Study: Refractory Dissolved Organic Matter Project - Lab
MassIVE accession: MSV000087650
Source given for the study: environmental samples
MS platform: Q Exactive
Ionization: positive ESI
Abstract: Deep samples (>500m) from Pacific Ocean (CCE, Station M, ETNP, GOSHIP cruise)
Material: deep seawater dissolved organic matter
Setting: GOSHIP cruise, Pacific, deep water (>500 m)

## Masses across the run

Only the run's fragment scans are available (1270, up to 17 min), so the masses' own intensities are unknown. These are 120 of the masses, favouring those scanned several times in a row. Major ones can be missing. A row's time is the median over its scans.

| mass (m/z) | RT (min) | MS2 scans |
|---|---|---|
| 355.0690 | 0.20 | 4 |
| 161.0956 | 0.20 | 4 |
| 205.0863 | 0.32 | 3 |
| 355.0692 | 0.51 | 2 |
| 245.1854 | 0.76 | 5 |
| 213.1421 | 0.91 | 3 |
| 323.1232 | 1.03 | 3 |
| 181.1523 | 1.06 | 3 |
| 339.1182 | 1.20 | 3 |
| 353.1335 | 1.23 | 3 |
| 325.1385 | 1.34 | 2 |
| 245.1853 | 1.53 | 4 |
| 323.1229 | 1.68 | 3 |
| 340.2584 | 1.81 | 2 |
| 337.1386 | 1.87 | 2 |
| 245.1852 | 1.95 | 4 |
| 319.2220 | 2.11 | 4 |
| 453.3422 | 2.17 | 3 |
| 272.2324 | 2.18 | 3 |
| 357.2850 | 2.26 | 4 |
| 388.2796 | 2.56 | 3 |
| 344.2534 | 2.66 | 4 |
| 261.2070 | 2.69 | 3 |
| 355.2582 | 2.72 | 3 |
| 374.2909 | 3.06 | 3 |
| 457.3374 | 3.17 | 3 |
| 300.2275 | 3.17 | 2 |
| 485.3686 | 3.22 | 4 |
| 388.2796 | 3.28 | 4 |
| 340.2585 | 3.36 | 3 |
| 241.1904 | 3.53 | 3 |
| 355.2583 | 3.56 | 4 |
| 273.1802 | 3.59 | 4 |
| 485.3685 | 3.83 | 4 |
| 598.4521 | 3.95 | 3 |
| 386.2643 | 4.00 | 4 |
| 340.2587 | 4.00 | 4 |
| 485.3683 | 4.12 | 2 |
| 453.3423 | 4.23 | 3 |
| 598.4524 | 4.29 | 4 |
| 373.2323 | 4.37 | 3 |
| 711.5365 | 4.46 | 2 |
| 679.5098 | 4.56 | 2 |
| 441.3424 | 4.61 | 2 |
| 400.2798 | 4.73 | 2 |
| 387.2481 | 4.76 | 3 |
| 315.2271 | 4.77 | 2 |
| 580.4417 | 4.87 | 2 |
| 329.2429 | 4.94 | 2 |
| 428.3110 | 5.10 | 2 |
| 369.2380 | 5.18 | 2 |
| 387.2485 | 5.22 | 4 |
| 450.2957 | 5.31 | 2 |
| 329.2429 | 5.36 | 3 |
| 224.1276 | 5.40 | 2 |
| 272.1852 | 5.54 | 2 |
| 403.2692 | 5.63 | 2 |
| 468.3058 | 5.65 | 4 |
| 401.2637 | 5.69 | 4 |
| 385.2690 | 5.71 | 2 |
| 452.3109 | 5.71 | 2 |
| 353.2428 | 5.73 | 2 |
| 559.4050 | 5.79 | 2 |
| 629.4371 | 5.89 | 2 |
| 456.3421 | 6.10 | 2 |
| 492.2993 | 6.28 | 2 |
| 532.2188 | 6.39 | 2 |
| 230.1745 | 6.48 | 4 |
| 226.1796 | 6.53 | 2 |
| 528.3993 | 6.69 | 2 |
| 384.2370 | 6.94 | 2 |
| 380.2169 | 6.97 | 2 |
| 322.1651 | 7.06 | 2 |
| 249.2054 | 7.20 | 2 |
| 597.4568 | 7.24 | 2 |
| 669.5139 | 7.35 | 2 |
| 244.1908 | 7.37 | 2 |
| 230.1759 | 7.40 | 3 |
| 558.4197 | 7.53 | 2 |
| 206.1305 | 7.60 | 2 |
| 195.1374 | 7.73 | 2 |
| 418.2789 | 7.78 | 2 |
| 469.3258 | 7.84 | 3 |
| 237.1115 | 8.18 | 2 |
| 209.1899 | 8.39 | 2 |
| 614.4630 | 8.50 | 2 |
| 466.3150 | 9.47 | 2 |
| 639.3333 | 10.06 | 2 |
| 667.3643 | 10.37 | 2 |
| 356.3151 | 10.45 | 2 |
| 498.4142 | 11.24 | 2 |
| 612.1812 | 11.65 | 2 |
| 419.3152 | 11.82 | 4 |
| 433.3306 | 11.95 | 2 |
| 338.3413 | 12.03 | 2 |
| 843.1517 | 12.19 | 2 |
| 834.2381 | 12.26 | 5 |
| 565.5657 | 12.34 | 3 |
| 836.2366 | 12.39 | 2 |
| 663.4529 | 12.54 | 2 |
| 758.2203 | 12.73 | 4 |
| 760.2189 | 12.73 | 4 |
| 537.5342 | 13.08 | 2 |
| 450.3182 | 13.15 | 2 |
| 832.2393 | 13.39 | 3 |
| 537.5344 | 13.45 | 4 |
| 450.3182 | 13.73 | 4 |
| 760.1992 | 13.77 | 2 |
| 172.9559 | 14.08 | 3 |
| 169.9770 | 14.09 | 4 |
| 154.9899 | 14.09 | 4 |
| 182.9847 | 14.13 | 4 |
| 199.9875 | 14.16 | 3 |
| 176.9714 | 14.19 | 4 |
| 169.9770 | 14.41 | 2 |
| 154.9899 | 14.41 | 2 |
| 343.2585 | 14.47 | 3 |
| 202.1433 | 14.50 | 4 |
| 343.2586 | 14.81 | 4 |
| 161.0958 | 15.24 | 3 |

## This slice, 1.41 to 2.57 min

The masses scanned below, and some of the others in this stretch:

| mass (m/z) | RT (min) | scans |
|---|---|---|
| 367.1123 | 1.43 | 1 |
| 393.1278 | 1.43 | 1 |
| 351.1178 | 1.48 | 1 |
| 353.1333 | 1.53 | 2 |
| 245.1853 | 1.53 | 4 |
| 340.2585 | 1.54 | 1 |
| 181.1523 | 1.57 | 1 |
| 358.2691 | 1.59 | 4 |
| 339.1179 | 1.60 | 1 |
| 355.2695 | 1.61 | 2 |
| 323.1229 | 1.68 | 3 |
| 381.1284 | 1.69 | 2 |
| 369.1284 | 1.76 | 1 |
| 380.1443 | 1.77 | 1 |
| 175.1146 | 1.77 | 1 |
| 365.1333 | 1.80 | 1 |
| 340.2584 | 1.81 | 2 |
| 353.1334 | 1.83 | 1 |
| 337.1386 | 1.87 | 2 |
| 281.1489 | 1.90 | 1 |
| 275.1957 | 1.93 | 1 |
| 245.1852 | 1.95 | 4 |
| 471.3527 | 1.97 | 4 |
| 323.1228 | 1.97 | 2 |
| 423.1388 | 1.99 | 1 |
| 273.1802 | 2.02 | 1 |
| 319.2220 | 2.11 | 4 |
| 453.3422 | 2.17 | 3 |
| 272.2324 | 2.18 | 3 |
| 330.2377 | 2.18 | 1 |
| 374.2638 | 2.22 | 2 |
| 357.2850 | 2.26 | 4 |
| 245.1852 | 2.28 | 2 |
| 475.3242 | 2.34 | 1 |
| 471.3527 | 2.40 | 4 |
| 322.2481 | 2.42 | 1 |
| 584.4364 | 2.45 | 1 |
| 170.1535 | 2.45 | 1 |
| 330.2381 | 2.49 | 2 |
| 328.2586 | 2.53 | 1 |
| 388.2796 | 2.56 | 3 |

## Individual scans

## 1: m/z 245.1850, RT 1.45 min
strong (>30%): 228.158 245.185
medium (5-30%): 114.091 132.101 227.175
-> Ion formula C12H25N2O3+; adduct and structure open. Confidence 1.00. Likely class: Fatty Acyls.
Fragment ions:
- m/z 114.091 C6H12NO+
- m/z 132.101 C6H14NO2+
- m/z 227.175 C12H23N2O2+ (loss of H2O)
- m/z 228.158 C12H22NO3+ (loss of NH3)
- m/z 245.185 precursor

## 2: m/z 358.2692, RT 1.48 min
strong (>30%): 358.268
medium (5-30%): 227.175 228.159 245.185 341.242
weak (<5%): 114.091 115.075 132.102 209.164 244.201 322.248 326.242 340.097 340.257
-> [M+H]+ of C18H35N3O4, probably 6-[6-(6-aminohexanoylamino)hexanoylamino]hexanoic acid, NCCCCCC(=O)NCCCCCC(=O)NCCCCCC(=O)O. Confidence 0.77.
Fragment ions:
- m/z 114.091 C6H12NO+ from *C(=O)CCCCCN
- m/z 115.075 C6H11O2+ from *CCCCCC(=O)O
- m/z 132.102 C6H14NO2+ from *NCCCCCC(=O)O
- m/z 209.164 C12H21N2O+
- m/z 227.175 C12H23N2O2+ from *C(=O)CCCCCNC(=O)CCCCCN
- m/z 228.159 C12H22NO3+ from *CCCCCC(=O)NCCCCCC(=O)O
- m/z 244.201 C12H26N3O2+ from *NC(=O)CCCCCNC(=O)CCCCCN
- m/z 245.185 C12H25N2O3+ from *NCCCCCC(=O)NCCCCCC(=O)O
- m/z 322.248 C18H32N3O2+ (loss of 2 H2O)
- m/z 326.242 C17H32N3O3+ (loss of CH4O)
- m/z 340.257 C18H34N3O3+ (loss of H2O)
- m/z 341.242 C18H33N2O4+ (loss of NH3)
- m/z 358.268 precursor
Ranked candidates for C18H35N3O4 [M+H]+:
- 6-[6-(6-aminohexanoylamino)hexanoylamino]hexanoic acid, NCCCCCC(=O)NCCCCCC(=O)NCCCCCC(=O)O, p=0.77
- not listed, p=0.23

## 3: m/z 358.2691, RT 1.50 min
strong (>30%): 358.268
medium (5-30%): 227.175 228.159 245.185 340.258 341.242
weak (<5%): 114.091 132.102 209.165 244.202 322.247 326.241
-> [M+H]+ of C18H35N3O4, probably 6-[6-(6-aminohexanoylamino)hexanoylamino]hexanoic acid, NCCCCCC(=O)NCCCCCC(=O)NCCCCCC(=O)O. Confidence 0.77.
Fragment ions:
- m/z 114.091 C6H12NO+ from *C(=O)CCCCCN
- m/z 132.102 C6H14NO2+ from *NCCCCCC(=O)O
- m/z 209.165 C12H21N2O+
- m/z 227.175 C12H23N2O2+ from *C(=O)CCCCCNC(=O)CCCCCN
- m/z 228.159 C12H22NO3+ from *CCCCCC(=O)NCCCCCC(=O)O
- m/z 244.202 C12H26N3O2+ from *NC(=O)CCCCCNC(=O)CCCCCN
- m/z 245.185 C12H25N2O3+ from *NCCCCCC(=O)NCCCCCC(=O)O
- m/z 322.247 C18H32N3O2+ (loss of 2 H2O)
- m/z 326.241 C17H32N3O3+ (loss of CH4O)
- m/z 340.258 C18H34N3O3+ (loss of H2O)
- m/z 341.242 C18H33N2O4+ (loss of NH3)
- m/z 358.268 precursor
Ranked candidates for C18H35N3O4 [M+H]+:
- 6-[6-(6-aminohexanoylamino)hexanoylamino]hexanoic acid, NCCCCCC(=O)NCCCCCC(=O)NCCCCCC(=O)O, p=0.77
- not listed, p=0.23

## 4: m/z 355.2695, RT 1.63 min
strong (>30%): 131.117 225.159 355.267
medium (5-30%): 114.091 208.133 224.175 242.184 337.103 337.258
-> Ion C18H35N4O3+, likely [M+H]+ of C18H34N4O3; structure open. Confidence 0.87.
Fragment ions:
- m/z 114.091 C6H12NO+
- m/z 131.117 C6H15N2O+
- m/z 208.133 C12H18NO2+
- m/z 224.175 C12H22N3O+
- m/z 225.159 C12H21N2O2+
- m/z 242.184 C12H24N3O2+
- m/z 337.258 C18H33N4O2+ (loss of H2O)
- m/z 355.267 precursor

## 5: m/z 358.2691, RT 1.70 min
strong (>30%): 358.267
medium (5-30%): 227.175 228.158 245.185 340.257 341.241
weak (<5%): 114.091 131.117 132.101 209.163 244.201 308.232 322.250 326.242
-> [M+H]+ of C18H35N3O4, probably 6-[6-(6-aminohexanoylamino)hexanoylamino]hexanoic acid, NCCCCCC(=O)NCCCCCC(=O)NCCCCCC(=O)O. Confidence 0.77.
Fragment ions:
- m/z 114.091 C6H12NO+ from *C(=O)CCCCCN
- m/z 131.117 C6H15N2O+ from *NC(=O)CCCCCN
- m/z 132.101 C6H14NO2+ from *NCCCCCC(=O)O
- m/z 209.163 C12H21N2O+
- m/z 227.175 C12H23N2O2+ from *C(=O)CCCCCNC(=O)CCCCCN
- m/z 228.158 C12H22NO3+ from *CCCCCC(=O)NCCCCCC(=O)O
- m/z 244.201 C12H26N3O2+ from *NC(=O)CCCCCNC(=O)CCCCCN
- m/z 245.185 C12H25N2O3+ from *NCCCCCC(=O)NCCCCCC(=O)O
- m/z 308.232 C17H30N3O2+
- m/z 326.242 C17H32N3O3+ (loss of CH4O)
- m/z 340.257 C18H34N3O3+ (loss of H2O)
- m/z 341.241 C18H33N2O4+ (loss of NH3)
- m/z 358.267 precursor
Ranked candidates for C18H35N3O4 [M+H]+:
- 6-[6-(6-aminohexanoylamino)hexanoylamino]hexanoic acid, NCCCCCC(=O)NCCCCCC(=O)NCCCCCC(=O)O, p=0.77
- not listed, p=0.23

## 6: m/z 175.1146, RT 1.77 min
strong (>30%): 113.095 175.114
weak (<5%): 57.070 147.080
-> Ion formula C9H19OS+; adduct and structure open. Confidence 0.98.
Fragment ions:
- m/z 57.070 C4H9+
- m/z 113.095 C7H13O+ (loss of C2H6S)
- m/z 175.114 precursor

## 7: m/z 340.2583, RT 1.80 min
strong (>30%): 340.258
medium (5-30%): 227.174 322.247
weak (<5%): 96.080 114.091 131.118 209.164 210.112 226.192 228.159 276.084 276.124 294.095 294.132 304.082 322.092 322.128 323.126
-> Ion formula C18H34N3O3+; adduct and structure open. Confidence 0.99.
Fragment ions:
- m/z 96.080 C6H10N+
- m/z 114.091 C6H12NO+
- m/z 131.118 C6H15N2O+
- m/z 209.164 C12H21N2O+
- m/z 210.112 C11H16NO3+
- m/z 227.174 C12H23N2O2+
- m/z 228.159 C12H22NO3+
- m/z 322.247 C18H32N3O2+ (loss of H2O)
- m/z 340.258 precursor
Ranked candidates:
- O=C1CCCCCNC(=O)CCCCCNC(=O)CCCCCN1 as [M+H]+, p=0.24
- 6-[6-(6-aminohexanoylamino)hexanoylamino]hexanoic acid, NCCCCCC(=O)NCCCCCC(=O)NCCCCCC(=O)O as [M+H-H2O]+, p=0.15
- not listed, p=0.61

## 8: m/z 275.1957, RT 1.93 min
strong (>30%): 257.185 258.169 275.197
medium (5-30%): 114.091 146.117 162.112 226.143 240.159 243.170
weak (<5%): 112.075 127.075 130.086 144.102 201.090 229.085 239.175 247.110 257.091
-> Ion C13H27N2O4+, likely [M+H]+ of C13H26N2O4; structure open. Confidence 0.85.
Fragment ions:
- m/z 112.075 C6H10NO+
- m/z 114.091 C6H12NO+
- m/z 127.075 C7H11O2+
- m/z 130.086 C6H12NO2+
- m/z 144.102 C7H14NO2+
- m/z 146.117 C7H16NO2+
- m/z 162.112 C7H16NO3+
- m/z 226.143 C12H20NO3+
- m/z 239.175 C13H23N2O2+ (loss of 2 H2O)
- m/z 240.159 C13H22NO3+ (loss of H2O + NH3)
- m/z 243.170 C12H23N2O3+ (loss of CH4O)
- m/z 257.185 C13H25N2O3+ (loss of H2O)
- m/z 258.169 C13H24NO4+ (loss of NH3)
- m/z 275.197 precursor

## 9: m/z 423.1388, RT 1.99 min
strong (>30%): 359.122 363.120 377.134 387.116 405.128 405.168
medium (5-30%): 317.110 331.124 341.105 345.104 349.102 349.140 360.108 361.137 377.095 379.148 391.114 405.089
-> Neutral losses: H2O to 405.128, 2 H2O to 387.116, CO2 to 379.148, CH2O2 + H2O to 359.122.

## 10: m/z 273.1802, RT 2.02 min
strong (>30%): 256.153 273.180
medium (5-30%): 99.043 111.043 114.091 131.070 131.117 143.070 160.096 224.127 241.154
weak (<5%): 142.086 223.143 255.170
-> Ion C13H25N2O4+, likely [M+H]+ of C13H24N2O4; structure open. Confidence 0.94.
Fragment ions:
- m/z 99.043 C5H7O2+
- m/z 111.043 C6H7O2+
- m/z 114.091 C6H12NO+
- m/z 131.070 C6H11O3+
- m/z 131.117 C6H15N2O+
- m/z 142.086 C7H12NO2+
- m/z 143.070 C7H11O3+
- m/z 160.096 C7H14NO3+
- m/z 223.143 C12H19N2O2+
- m/z 224.127 C12H18NO3+
- m/z 241.154 C12H21N2O3+ (loss of CH4O)
- m/z 255.170 C13H23N2O3+ (loss of H2O)
- m/z 256.153 C13H22NO4+ (loss of NH3)
- m/z 273.180 precursor

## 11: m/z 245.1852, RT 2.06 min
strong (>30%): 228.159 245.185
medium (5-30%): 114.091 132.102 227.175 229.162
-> Ion formula C12H25N2O3+; adduct and structure open. Confidence 1.00. Likely class: Fatty Acyls.
Fragment ions:
- m/z 114.091 C6H12NO+
- m/z 132.102 C6H14NO2+
- m/z 227.175 C12H23N2O2+ (loss of H2O)
- m/z 228.159 C12H22NO3+ (loss of NH3)
- m/z 245.185 precursor

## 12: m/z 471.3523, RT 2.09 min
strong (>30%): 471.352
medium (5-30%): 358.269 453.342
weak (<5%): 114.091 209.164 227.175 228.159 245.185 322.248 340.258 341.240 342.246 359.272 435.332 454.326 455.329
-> [M+H]+ of C24H46N4O5; best candidate, uncertain: NCCCCCC(=O)NCCCCCC(=O)NCCCCCC(=O)NCCCCCC(=O)O. Confidence 0.67.
Fragment ions:
- m/z 114.091 C6H12NO+
- m/z 209.164 C12H21N2O+
- m/z 227.175 C12H23N2O2+
- m/z 228.159 C12H22NO3+
- m/z 245.185 C12H25N2O3+
- m/z 322.248 C18H32N3O2+
- m/z 340.258 C18H34N3O3+
- m/z 358.269 C18H36N3O4+
- m/z 435.332 C24H43N4O3+ (loss of 2 H2O)
- m/z 453.342 C24H45N4O4+ (loss of H2O)
- m/z 454.326 C24H44N3O5+ (loss of NH3)
- m/z 471.352 precursor
Ranked candidates for C24H46N4O5 [M+H]+:
- NCCCCCC(=O)NCCCCCC(=O)NCCCCCC(=O)NCCCCCC(=O)O, p=0.67
- not listed, p=0.33

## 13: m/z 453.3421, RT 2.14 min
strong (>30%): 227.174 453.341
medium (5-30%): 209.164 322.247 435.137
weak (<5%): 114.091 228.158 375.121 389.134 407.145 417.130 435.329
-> Ion formula C24H45N4O4+; adduct and structure open. Confidence 0.91.
Fragment ions:
- m/z 114.091 C6H12NO+
- m/z 209.164 C12H21N2O+
- m/z 227.174 C12H23N2O2+
- m/z 228.158 C12H22NO3+
- m/z 322.247 C18H32N3O2+
- m/z 453.341 precursor

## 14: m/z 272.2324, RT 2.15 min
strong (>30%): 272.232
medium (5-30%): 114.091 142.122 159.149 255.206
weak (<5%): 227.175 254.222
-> Ion C14H30N3O2+, likely [M+H]+ of C14H29N3O2; structure open. Confidence 0.93.
Fragment ions:
- m/z 114.091 C6H12NO+
- m/z 142.122 C8H16NO+
- m/z 159.149 C8H19N2O+
- m/z 227.175 C12H23N2O2+ (loss of C2H7N)
- m/z 254.222 C14H28N3O+ (loss of H2O)
- m/z 255.206 C14H27N2O2+ (loss of NH3)
- m/z 272.232 precursor
Ranked candidates for C14H29N3O2 [M+H]+:
- CN(C)C(=O)CCCCCNC(=O)CCCCCN (in silico), p=0.10
- 6-amino-N-[6-(ethylamino)-6-oxohexyl]hexanamide, CCNC(=O)CCCCCNC(=O)CCCCCN, p=0.09
- not listed, p=0.81

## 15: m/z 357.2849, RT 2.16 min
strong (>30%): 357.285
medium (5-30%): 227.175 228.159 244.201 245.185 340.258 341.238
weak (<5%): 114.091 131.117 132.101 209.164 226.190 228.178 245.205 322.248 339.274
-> Ion C18H37N4O3+, likely [M+H]+ of C18H36N4O3; structure open. Confidence 0.93.
Fragment ions:
- m/z 114.091 C6H12NO+
- m/z 131.117 C6H15N2O+
- m/z 132.101 C6H14NO2+
- m/z 209.164 C12H21N2O+
- m/z 226.190 C12H24N3O+
- m/z 227.175 C12H23N2O2+
- m/z 228.159 C12H22NO3+
- m/z 244.201 C12H26N3O2+
- m/z 245.185 C12H25N2O3+
- m/z 322.248 C18H32N3O2+ (loss of H2O + NH3)
- m/z 339.274 C18H35N4O2+ (loss of H2O)
- m/z 340.258 C18H34N3O3+ (loss of NH3)
- m/z 357.285 precursor
Ranked candidates for C18H36N4O3 [M+H]+:
- NCCCCCC(=O)NCCCCCC(=O)NCCCCCC(N)=O (in silico), p=0.21
- not listed, p=0.79

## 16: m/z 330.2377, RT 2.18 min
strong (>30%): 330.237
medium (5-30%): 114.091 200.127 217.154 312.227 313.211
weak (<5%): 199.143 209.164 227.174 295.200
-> Ion C16H32N3O4+, likely [M+H]+ of C16H31N3O4; structure open. Confidence 0.96.
Fragment ions:
- m/z 114.091 C6H12NO+
- m/z 199.143 C10H19N2O2+
- m/z 200.127 C10H18NO3+
- m/z 209.164 C12H21N2O+
- m/z 217.154 C10H21N2O3+
- m/z 227.174 C12H23N2O2+
- m/z 295.200 C16H27N2O3+ (loss of H2O + NH3)
- m/z 312.227 C16H30N3O3+ (loss of H2O)
- m/z 313.211 C16H29N2O4+ (loss of NH3)
- m/z 330.237 precursor
Ranked candidates for C16H31N3O4 [M+H]+:
- NCCCCCC(=O)NCCCCCC(=O)NCCCC(=O)O (in silico), p=0.21
- not listed, p=0.79

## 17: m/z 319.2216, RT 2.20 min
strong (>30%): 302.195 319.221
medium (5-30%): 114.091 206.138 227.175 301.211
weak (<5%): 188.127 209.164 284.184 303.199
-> Ion C15H31N2O5+, likely [M+H]+ of C15H30N2O5; structure open. Confidence 1.00.
Fragment ions:
- m/z 114.091 C6H12NO+
- m/z 188.127 C9H18NO3+
- m/z 206.138 C9H20NO4+
- m/z 209.164 C12H21N2O+
- m/z 227.175 C12H23N2O2+ (loss of C3H8O3)
- m/z 284.184 C15H26NO4+ (loss of H2O + NH3)
- m/z 301.211 C15H29N2O4+ (loss of H2O)
- m/z 302.195 C15H28NO5+ (loss of NH3)
- m/z 319.221 precursor
Ranked candidates for C15H30N2O5 [M+H]+:
- NCCCCCC(=O)NCCCCCC(=O)OCC(O)CO (in silico), p=0.21
- not listed, p=0.79

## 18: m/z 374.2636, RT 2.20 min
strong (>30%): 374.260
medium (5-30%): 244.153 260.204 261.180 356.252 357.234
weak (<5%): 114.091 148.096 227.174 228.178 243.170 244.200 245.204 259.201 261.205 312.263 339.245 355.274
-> Neutral losses: H2O to 356.252. Fragments with one fitting formula: 148.096 C6H14NO3+, 114.091 C6H12NO+.

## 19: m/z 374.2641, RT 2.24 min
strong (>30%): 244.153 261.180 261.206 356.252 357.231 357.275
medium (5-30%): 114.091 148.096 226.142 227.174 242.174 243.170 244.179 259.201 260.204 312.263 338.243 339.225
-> Fragments with one fitting formula: 148.096 C6H14NO3+, 114.091 C6H12NO+.

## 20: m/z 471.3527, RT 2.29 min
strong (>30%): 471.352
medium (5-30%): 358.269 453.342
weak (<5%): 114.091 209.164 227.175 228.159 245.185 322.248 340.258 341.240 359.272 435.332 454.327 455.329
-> [M+H]+ of C24H46N4O5; best candidate, uncertain: NCCCCCC(=O)NCCCCCC(=O)NCCCCCC(=O)NCCCCCC(=O)O. Confidence 0.67.
Fragment ions:
- m/z 114.091 C6H12NO+
- m/z 209.164 C12H21N2O+
- m/z 227.175 C12H23N2O2+
- m/z 228.159 C12H22NO3+
- m/z 245.185 C12H25N2O3+
- m/z 322.248 C18H32N3O2+
- m/z 340.258 C18H34N3O3+
- m/z 358.269 C18H36N3O4+
- m/z 435.332 C24H43N4O3+ (loss of 2 H2O)
- m/z 453.342 C24H45N4O4+ (loss of H2O)
- m/z 454.327 C24H44N3O5+ (loss of NH3)
- m/z 471.352 precursor
Ranked candidates for C24H46N4O5 [M+H]+:
- NCCCCCC(=O)NCCCCCC(=O)NCCCCCC(=O)NCCCCCC(=O)O, p=0.67
- not listed, p=0.33

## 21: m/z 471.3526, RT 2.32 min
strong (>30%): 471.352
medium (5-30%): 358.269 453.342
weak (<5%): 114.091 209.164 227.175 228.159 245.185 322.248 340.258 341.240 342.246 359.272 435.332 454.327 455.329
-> [M+H]+ of C24H46N4O5; best candidate, uncertain: NCCCCCC(=O)NCCCCCC(=O)NCCCCCC(=O)NCCCCCC(=O)O. Confidence 0.67.
Fragment ions:
- m/z 114.091 C6H12NO+
- m/z 209.164 C12H21N2O+
- m/z 227.175 C12H23N2O2+
- m/z 228.159 C12H22NO3+
- m/z 245.185 C12H25N2O3+
- m/z 322.248 C18H32N3O2+
- m/z 340.258 C18H34N3O3+
- m/z 358.269 C18H36N3O4+
- m/z 435.332 C24H43N4O3+ (loss of 2 H2O)
- m/z 453.342 C24H45N4O4+ (loss of H2O)
- m/z 454.327 C24H44N3O5+ (loss of NH3)
- m/z 471.352 precursor
Ranked candidates for C24H46N4O5 [M+H]+:
- NCCCCCC(=O)NCCCCCC(=O)NCCCCCC(=O)NCCCCCC(=O)O, p=0.67
- not listed, p=0.33

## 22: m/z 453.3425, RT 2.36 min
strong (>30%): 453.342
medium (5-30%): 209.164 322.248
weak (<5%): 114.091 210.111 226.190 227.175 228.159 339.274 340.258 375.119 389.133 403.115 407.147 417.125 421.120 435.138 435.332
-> Ion formula probably C24H45N4O4+. Confidence 0.64.
Fragment ions:
- m/z 114.091 C6H12NO+
- m/z 209.164 C12H21N2O+
- m/z 210.111 C11H16NO3+
- m/z 226.190 C12H24N3O+
- m/z 227.175 C12H23N2O2+
- m/z 228.159 C12H22NO3+
- m/z 322.248 C18H32N3O2+
- m/z 339.274 C18H35N4O2+
- m/z 340.258 C18H34N3O3+
- m/z 435.332 C24H43N4O3+ (loss of H2O)
- m/z 453.342 precursor

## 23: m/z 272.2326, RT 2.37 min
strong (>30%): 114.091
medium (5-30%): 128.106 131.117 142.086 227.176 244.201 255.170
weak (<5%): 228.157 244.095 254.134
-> Ion formula probably C14H30N3O2+. Confidence 0.51.
Fragment ions:
- m/z 114.091 C6H12NO+
- m/z 128.106 C7H14NO+
- m/z 131.117 C6H15N2O+
- m/z 142.086 C7H12NO2+
- m/z 244.201 C12H26N3O2+ (loss of C2H4)

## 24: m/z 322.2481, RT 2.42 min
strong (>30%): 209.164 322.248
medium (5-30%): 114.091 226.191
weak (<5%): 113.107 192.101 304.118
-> Ion formula probably C18H32N3O2+. Confidence 0.83.
Fragment ions:
- m/z 113.107 C6H13N2+
- m/z 114.091 C6H12NO+
- m/z 192.101 C11H14NO2+
- m/z 209.164 C12H21N2O+
- m/z 226.191 C12H24N3O+ (loss of C6H8O)
- m/z 322.248 precursor

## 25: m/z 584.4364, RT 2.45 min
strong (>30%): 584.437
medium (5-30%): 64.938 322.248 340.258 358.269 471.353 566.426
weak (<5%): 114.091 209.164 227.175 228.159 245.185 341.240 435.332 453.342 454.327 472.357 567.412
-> [M+H]+ of C30H57N5O6, probably NCCCCCC(=O)NCCCCCC(=O)NCCCCCC(=O)NCCCCCC(=O)NCCCCCC(=O)O. Confidence 0.74.
Fragment ions:
- m/z 114.091 C6H12NO+ from *C(=O)CCCCCN
- m/z 209.164 C12H21N2O+
- m/z 227.175 C12H23N2O2+ from *C(=O)CCCCCNC(=O)CCCCCN
- m/z 228.159 C12H22NO3+ from *CCCCCC(=O)NCCCCCC(=O)O
- m/z 245.185 C12H25N2O3+ from *NCCCCCC(=O)NCCCCCC(=O)O
- m/z 322.248 C18H32N3O2+
- m/z 340.258 C18H34N3O3+ from *C(=O)CCCCCNC(=O)CCCCCNC(=O)CCCCCN
- m/z 341.240 C16H31N5O3+•
- m/z 358.269 C18H36N3O4+ from *NCCCCCC(=O)NCCCCCC(=O)NCCCCCC(=O)O
- m/z 435.332 C24H43N4O3+
- m/z 453.342 C24H45N4O4+ from *C(=O)CCCCCNC(=O)CCCCCNC(=O)CCCCCNC(=O)CCCCCN
- m/z 454.327 C24H44N3O5+ from *CCCCCC(=O)NCCCCCC(=O)NCCCCCC(=O)NCCCCCC(=O)O
- m/z 471.353 C24H47N4O5+ from *NCCCCCC(=O)NCCCCCC(=O)NCCCCCC(=O)NCCCCCC(=O)O
- m/z 566.426 C30H56N5O5+ (loss of H2O)
- m/z 584.437 precursor
Ranked candidates for C30H57N5O6 [M+H]+:
- NCCCCCC(=O)NCCCCCC(=O)NCCCCCC(=O)NCCCCCC(=O)NCCCCCC(=O)O, p=0.74
- not listed, p=0.26

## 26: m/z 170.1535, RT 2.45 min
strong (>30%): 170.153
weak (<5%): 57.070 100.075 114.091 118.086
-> Ion C10H20NO+, likely [M+H]+ of C10H19NO; structure open. Confidence 0.84.
Fragment ions:
- m/z 57.070 C4H9+
- m/z 100.075 C5H10NO+ (loss of C5H10)
- m/z 114.091 C6H12NO+ (loss of C4H8)
- m/z 170.153 precursor

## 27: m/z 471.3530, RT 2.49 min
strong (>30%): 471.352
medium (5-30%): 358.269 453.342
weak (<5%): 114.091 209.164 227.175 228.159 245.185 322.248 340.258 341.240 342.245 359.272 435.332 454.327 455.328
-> [M+H]+ of C24H46N4O5; a weak lead is NCCCCCC(=O)NCCCCCC(=O)NCCCCCC(=O)NCCCCCC(=O)O or something close to it. Confidence 0.53. Likely class: Fatty Acyls.
Fragment ions:
- m/z 114.091 C6H12NO+
- m/z 209.164 C12H21N2O+
- m/z 227.175 C12H23N2O2+
- m/z 228.159 C12H22NO3+
- m/z 245.185 C12H25N2O3+
- m/z 322.248 C18H32N3O2+
- m/z 340.258 C18H34N3O3+
- m/z 358.269 C18H36N3O4+
- m/z 435.332 C24H43N4O3+ (loss of 2 H2O)
- m/z 453.342 C24H45N4O4+ (loss of H2O)
- m/z 454.327 C24H44N3O5+ (loss of NH3)
- m/z 471.352 precursor
Ranked candidates for C24H46N4O5 [M+H]+:
- NCCCCCC(=O)NCCCCCC(=O)NCCCCCC(=O)NCCCCCC(=O)O, p=0.44
- not listed, p=0.56

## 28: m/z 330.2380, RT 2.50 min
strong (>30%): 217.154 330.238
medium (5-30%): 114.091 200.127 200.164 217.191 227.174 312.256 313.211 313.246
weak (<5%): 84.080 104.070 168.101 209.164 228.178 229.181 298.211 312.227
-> Ion formula probably C16H32N3O4+. This spectrum alone may not be enough to confirm it. Confidence 0.63.
Fragment ions:
- m/z 84.080 C5H10N+
- m/z 104.070 C4H10NO2+
- m/z 114.091 C6H12NO+
- m/z 168.101 C9H14NO2+
- m/z 200.127 C10H18NO3+
- m/z 200.164 C11H22NO2+
- m/z 209.164 C12H21N2O+
- m/z 217.154 C10H21N2O3+
- m/z 217.191 C11H25N2O2+
- m/z 227.174 C12H23N2O2+
- m/z 298.211 C15H28N3O3+ (loss of CH4O)
- m/z 312.227 C16H30N3O3+ (loss of H2O)
- m/z 313.211 C16H29N2O4+ (loss of NH3)
- m/z 330.238 precursor

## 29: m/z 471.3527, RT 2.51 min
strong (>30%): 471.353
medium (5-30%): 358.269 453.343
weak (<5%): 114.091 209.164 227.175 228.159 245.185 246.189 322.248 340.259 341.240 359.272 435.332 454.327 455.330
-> [M+H]+ of C24H46N4O5; best candidate, uncertain: NCCCCCC(=O)NCCCCCC(=O)NCCCCCC(=O)NCCCCCC(=O)O. Confidence 0.67.
Fragment ions:
- m/z 114.091 C6H12NO+
- m/z 209.164 C12H21N2O+
- m/z 227.175 C12H23N2O2+
- m/z 228.159 C12H22NO3+
- m/z 245.185 C12H25N2O3+
- m/z 322.248 C18H32N3O2+
- m/z 340.259 C18H34N3O3+
- m/z 358.269 C18H36N3O4+
- m/z 435.332 C24H43N4O3+ (loss of 2 H2O)
- m/z 453.343 C24H45N4O4+ (loss of H2O)
- m/z 454.327 C24H44N3O5+ (loss of NH3)
- m/z 471.353 precursor
Ranked candidates for C24H46N4O5 [M+H]+:
- NCCCCCC(=O)NCCCCCC(=O)NCCCCCC(=O)NCCCCCC(=O)O, p=0.67
- not listed, p=0.33

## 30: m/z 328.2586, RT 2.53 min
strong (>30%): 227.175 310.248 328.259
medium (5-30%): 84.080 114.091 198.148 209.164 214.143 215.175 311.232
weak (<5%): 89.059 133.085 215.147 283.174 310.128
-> Ion C17H34N3O3+, likely [M+H]+ of C17H33N3O3; structure open. Confidence 0.83.
Fragment ions:
- m/z 84.080 C5H10N+
- m/z 114.091 C6H12NO+
- m/z 198.148 C11H20NO2+
- m/z 209.164 C12H21N2O+
- m/z 214.143 C11H20NO3+
- m/z 215.175 C11H23N2O2+
- m/z 227.175 C12H23N2O2+
- m/z 310.248 C17H32N3O2+ (loss of H2O)
- m/z 311.232 C17H31N2O3+ (loss of NH3)
- m/z 328.259 precursor

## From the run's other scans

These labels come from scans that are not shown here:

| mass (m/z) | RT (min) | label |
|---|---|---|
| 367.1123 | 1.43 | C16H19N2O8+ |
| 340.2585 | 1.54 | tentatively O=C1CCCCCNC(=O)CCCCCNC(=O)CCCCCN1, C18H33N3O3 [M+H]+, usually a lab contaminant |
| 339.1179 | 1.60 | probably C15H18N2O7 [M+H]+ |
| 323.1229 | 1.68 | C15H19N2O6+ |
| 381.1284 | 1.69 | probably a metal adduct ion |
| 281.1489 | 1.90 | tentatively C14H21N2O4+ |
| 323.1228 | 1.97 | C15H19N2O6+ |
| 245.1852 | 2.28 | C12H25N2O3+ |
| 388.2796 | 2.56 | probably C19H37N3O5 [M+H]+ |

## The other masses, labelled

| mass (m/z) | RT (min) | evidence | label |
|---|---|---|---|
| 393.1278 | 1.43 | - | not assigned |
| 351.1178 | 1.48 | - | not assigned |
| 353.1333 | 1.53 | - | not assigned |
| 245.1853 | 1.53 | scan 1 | C12H25N2O3+ |
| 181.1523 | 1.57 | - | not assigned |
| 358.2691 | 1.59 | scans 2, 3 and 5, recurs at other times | likely 6-[6-(6-aminohexanoylamino)hexanoylamino]hexanoic acid, C18H35N3O4 [M+H]+, usually a lab contaminant (perhaps background, or a peak's tail) |
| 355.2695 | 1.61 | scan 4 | probably C18H34N4O3 [M+H]+ |
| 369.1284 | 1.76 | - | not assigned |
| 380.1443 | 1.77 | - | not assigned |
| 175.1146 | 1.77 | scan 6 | C9H19OS+ |
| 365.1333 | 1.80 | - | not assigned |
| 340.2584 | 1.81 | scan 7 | C18H34N3O3+ |
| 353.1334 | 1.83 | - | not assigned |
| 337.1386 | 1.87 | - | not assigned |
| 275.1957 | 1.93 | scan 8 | probably C13H26N2O4 [M+H]+ |
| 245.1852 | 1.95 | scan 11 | C12H25N2O3+ |
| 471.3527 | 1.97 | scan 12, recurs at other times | tentatively NCCCCCC(=O)NCCCCCC(=O)NCCCCCC(=O)NCCCCCC(=O)O, C24H46N4O5 [M+H]+, usually a lab contaminant (perhaps background, or a peak's tail) |
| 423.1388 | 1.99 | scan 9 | not assigned |
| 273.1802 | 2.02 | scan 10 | probably C13H24N2O4 [M+H]+ |
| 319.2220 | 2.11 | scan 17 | probably C15H30N2O5 [M+H]+ |
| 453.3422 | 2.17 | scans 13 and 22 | C24H45N4O4+ |
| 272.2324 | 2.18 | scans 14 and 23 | probably C14H29N3O2 [M+H]+ |
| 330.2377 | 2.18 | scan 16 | probably C16H31N3O4 [M+H]+ |
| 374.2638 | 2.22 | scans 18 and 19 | not assigned |
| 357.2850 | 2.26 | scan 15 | probably C18H36N4O3 [M+H]+ |
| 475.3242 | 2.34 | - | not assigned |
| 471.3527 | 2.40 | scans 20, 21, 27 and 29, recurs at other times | tentatively NCCCCCC(=O)NCCCCCC(=O)NCCCCCC(=O)NCCCCCC(=O)O, C24H46N4O5 [M+H]+, usually a lab contaminant (perhaps background, or a peak's tail) |
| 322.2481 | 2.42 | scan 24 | tentatively C18H32N3O2+ |
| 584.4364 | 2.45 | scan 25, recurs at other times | likely NCCCCCC(=O)NCCCCCC(=O)NCCCCCC(=O)NCCCCCC(=O)NCCCCCC(=O)O, C30H57N5O6 [M+H]+, usually a lab contaminant (perhaps background, or a peak's tail) |
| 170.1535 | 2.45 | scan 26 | probably C10H19NO [M+H]+ |
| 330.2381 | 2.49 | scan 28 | tentatively C16H32N3O4+ |
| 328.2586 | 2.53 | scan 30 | probably C17H33N3O3 [M+H]+ |